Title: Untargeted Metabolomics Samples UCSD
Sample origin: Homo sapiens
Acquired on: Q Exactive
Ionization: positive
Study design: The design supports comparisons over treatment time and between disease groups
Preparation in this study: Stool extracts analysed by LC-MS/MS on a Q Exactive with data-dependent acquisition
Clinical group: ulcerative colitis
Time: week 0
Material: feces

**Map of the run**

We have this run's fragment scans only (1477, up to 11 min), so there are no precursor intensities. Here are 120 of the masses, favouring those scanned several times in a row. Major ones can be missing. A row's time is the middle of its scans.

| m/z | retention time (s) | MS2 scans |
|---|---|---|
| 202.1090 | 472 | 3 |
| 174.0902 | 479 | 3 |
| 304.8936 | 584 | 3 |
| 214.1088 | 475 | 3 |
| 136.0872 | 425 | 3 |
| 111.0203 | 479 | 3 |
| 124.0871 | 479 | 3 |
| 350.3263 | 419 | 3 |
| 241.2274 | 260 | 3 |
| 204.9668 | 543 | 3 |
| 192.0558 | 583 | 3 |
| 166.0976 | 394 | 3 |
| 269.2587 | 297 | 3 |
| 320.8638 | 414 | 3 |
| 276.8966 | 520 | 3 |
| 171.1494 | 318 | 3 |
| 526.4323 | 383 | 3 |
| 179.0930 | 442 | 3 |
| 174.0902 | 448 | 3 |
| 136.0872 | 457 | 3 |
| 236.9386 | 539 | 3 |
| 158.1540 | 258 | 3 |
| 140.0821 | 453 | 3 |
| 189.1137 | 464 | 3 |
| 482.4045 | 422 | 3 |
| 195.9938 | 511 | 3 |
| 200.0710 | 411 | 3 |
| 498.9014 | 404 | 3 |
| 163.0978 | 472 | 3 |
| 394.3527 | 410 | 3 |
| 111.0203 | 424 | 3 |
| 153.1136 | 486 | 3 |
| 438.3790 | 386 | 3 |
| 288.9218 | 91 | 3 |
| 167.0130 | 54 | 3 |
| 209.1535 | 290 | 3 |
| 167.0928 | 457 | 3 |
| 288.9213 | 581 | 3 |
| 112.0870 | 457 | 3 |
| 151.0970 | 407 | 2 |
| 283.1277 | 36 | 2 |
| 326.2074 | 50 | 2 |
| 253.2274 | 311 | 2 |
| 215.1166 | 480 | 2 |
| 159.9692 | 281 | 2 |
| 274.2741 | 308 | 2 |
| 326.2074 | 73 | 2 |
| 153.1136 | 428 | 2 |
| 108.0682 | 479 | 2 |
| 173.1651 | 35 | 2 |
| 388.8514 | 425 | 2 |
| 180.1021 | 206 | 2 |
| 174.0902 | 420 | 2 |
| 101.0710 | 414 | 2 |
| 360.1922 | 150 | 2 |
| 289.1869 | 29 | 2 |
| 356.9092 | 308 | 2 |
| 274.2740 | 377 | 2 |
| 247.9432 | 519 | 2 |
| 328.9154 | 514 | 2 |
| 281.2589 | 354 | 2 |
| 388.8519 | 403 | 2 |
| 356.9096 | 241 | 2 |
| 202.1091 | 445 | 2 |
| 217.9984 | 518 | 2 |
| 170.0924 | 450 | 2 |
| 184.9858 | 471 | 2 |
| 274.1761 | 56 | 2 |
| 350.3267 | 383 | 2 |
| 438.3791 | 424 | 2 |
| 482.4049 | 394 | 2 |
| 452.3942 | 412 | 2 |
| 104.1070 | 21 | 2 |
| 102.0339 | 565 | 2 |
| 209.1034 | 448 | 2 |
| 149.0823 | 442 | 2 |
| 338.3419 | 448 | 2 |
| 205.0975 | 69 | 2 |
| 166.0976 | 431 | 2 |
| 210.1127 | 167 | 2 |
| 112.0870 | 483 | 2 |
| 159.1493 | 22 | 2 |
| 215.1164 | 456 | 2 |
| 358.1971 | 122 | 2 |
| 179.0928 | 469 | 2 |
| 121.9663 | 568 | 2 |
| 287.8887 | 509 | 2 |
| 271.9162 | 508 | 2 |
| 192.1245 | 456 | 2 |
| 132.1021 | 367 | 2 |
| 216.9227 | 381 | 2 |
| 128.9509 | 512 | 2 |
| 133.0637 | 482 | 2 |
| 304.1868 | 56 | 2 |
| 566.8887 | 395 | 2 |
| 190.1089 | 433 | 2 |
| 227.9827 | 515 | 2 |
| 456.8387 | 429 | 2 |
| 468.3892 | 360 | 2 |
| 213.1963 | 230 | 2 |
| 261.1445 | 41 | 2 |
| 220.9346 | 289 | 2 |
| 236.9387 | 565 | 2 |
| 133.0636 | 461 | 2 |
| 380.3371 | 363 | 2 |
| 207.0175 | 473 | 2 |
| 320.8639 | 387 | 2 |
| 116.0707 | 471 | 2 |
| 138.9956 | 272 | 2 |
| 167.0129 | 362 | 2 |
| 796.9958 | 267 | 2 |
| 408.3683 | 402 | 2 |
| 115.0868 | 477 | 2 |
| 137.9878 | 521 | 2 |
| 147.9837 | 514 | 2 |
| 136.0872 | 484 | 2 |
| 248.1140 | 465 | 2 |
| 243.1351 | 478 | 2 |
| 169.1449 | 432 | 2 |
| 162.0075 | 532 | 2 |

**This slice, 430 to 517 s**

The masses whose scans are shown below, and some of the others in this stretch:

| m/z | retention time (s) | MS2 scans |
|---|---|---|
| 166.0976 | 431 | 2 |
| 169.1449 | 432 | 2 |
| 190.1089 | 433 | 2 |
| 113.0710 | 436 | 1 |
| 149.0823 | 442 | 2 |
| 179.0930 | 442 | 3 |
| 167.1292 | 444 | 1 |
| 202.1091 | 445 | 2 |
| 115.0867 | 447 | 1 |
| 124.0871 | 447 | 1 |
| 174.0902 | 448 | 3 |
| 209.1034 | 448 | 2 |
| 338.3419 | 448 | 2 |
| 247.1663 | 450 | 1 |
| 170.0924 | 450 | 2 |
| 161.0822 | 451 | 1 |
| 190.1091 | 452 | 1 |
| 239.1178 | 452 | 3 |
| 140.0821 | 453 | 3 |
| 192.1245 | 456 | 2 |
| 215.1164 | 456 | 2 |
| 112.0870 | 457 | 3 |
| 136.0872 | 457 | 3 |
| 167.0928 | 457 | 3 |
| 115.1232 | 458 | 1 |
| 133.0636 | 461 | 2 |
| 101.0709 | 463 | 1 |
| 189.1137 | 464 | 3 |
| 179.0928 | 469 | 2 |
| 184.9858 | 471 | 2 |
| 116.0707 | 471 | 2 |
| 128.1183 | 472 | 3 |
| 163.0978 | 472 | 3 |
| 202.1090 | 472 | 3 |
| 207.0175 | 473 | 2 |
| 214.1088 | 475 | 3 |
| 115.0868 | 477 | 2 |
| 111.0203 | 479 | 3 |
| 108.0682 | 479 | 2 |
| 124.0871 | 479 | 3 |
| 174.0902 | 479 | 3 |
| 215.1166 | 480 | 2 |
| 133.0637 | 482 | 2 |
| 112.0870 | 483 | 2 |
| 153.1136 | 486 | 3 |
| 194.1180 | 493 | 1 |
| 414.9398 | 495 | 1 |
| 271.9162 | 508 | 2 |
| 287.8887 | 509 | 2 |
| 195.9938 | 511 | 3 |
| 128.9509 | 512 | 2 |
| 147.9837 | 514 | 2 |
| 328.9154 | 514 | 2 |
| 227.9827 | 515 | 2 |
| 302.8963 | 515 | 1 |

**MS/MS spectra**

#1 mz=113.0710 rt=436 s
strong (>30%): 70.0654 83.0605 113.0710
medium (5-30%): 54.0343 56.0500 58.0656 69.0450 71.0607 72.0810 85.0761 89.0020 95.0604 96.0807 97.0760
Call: C5H9N2O+; most likely C5H8N2O as [M+H]+. No structure assigned.

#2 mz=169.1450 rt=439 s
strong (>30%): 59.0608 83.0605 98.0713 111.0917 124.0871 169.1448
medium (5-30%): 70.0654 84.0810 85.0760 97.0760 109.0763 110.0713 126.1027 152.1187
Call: Ion formula C8H17N4+; adduct and structure open.

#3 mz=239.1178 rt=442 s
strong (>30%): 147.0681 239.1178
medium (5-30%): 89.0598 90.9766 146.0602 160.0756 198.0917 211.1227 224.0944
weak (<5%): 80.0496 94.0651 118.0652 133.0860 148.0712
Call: Ion formula C15H15N2O+; adduct and structure open.

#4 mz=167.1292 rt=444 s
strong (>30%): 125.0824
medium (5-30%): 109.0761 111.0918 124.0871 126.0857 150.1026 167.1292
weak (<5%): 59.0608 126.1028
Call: Ion formula C8H15N4+; adduct and structure open.

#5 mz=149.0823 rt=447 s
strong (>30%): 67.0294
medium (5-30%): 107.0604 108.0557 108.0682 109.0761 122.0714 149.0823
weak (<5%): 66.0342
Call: Ion formula C7H9N4+; adduct and structure open.

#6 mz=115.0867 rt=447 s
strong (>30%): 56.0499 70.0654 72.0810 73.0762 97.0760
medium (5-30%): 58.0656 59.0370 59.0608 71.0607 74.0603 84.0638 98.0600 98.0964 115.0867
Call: C5H11N2O+; most likely C5H10N2O as [M+H]+. No structure assigned.

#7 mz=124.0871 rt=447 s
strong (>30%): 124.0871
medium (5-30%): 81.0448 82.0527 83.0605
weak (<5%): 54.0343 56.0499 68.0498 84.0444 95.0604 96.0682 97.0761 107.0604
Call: Ion formula C6H10N3+; adduct and structure open.

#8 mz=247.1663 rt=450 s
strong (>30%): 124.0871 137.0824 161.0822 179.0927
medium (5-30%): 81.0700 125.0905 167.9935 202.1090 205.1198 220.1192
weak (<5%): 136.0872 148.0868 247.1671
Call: Ion formula C12H19N6+; adduct and structure open.

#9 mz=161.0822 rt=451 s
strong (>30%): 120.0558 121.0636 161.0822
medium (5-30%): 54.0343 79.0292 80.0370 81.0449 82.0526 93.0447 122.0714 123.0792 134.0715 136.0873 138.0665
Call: Ion formula C8H9N4+; adduct and structure open.

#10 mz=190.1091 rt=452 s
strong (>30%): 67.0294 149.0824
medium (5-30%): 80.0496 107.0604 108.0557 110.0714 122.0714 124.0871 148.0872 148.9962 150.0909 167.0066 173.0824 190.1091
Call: Ion formula C9H12N5+; adduct and structure open.

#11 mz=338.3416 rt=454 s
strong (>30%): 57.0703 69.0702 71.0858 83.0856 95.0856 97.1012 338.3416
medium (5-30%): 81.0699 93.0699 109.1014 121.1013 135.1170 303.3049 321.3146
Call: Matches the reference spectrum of FA 22:1 amide: C22H43NO, ion [M+H]+. (fatty acid amide)

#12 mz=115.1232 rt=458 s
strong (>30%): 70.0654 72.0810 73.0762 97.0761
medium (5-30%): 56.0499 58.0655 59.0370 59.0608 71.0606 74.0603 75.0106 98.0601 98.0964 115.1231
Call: C6H15N2+; most likely C6H14N2 as [M+H]+. No structure assigned.

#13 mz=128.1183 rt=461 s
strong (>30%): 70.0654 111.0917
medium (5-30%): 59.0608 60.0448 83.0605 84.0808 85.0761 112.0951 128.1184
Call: Ion formula C6H14N3+; adduct and structure open.
Ranked candidates for C6H13N3 [M+H]+: 2-(2-methyl-4,5-dihydroimidazol-1-yl)ethanamine, CC1=NCCN1CCN, p=0.10; other, p=0.90

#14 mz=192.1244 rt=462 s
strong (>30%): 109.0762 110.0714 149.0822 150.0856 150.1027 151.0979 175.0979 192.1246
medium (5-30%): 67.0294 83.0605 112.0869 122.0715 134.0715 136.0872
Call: Best ion formula, uncertain: C9H14N5+.

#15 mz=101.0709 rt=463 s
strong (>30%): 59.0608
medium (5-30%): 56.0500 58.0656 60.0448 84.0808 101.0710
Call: C4H9N2O+; most likely C4H8N2O as [M+H]+. No structure assigned.

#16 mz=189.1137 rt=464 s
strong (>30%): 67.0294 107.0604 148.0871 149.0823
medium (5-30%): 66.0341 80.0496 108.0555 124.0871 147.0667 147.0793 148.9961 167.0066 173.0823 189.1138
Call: Best ion formula, uncertain: C10H13N4+.

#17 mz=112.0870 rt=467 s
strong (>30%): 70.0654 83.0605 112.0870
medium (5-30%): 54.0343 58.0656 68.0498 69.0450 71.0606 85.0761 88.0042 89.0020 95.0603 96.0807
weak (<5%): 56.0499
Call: Ion formula C5H10N3+; adduct and structure open.

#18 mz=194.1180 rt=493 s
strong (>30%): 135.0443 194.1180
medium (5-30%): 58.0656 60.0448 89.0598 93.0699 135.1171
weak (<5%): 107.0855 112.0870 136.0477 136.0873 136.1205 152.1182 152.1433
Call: Ion formula C11H16NO2+; adduct and structure open.
Ranked candidates for C11H16NO2 [M]+: (4-carboxyphenyl)methyl-trimethylazanium, C[N+](C)(C)Cc1ccc(C(=O)O)cc1, p=0.38; other, p=0.62

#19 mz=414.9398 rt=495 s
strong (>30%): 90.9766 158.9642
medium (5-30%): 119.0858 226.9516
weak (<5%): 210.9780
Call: Likely inorganic or metal-containing ion.

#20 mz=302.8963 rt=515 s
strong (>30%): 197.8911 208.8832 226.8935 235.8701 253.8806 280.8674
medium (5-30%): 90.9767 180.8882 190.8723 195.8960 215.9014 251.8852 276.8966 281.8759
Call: Likely inorganic or metal-containing ion.

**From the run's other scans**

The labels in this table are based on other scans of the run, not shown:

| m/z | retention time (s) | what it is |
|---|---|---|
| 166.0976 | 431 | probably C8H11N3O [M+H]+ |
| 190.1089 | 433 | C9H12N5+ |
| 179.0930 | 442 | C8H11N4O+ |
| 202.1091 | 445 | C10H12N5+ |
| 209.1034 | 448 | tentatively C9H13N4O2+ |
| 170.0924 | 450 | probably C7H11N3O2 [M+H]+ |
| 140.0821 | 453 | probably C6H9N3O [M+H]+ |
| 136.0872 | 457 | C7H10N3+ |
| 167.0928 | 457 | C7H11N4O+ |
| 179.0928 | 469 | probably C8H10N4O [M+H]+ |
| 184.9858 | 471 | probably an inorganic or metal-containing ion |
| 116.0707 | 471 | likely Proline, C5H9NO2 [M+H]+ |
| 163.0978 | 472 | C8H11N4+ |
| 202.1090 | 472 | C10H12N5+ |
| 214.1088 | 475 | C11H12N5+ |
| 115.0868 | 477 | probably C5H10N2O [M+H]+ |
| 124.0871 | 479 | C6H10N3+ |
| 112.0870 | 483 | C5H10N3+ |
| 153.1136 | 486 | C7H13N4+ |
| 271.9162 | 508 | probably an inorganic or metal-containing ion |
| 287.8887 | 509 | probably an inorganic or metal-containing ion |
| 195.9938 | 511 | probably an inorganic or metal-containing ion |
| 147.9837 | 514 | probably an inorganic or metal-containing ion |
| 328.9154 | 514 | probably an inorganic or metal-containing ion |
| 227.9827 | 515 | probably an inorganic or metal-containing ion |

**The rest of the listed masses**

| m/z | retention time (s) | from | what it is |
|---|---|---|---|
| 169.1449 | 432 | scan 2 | C8H17N4+ |
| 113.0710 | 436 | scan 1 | probably C5H8N2O [M+H]+ |
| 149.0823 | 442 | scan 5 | C7H9N4+ |
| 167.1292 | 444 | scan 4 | C8H15N4+ |
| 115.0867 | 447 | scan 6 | probably C5H10N2O [M+H]+ |
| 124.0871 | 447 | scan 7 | C6H10N3+ |
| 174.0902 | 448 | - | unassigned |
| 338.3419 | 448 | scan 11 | putatively FA 22:1 amide, C22H43NO [M+H]+, usually a lab contaminant |
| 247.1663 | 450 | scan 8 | C12H19N6+ |
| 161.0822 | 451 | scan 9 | C8H9N4+ |
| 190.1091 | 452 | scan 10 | C9H12N5+ |
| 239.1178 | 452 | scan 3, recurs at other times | C15H15N2O+ (perhaps background, or a peak's tail) |
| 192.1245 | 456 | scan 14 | tentatively C9H14N5+ |
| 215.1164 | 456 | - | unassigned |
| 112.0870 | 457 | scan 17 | C5H10N3+ |
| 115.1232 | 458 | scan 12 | probably C6H14N2 [M+H]+ |
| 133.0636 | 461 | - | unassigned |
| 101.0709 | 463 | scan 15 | probably C4H8N2O [M+H]+ |
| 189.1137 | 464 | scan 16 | tentatively C10H13N4+ |
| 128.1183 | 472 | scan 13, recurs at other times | C6H14N3+ (perhaps background, or a peak's tail) |
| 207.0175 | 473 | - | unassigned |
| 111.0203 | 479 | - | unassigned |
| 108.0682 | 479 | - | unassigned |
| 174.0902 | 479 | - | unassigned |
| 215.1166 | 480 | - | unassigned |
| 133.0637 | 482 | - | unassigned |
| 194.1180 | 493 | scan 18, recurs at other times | C11H16NO2+ (perhaps background, or a peak's tail) |
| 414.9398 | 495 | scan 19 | probably an inorganic or metal-containing ion |
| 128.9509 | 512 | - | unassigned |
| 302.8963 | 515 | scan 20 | probably an inorganic or metal-containing ion |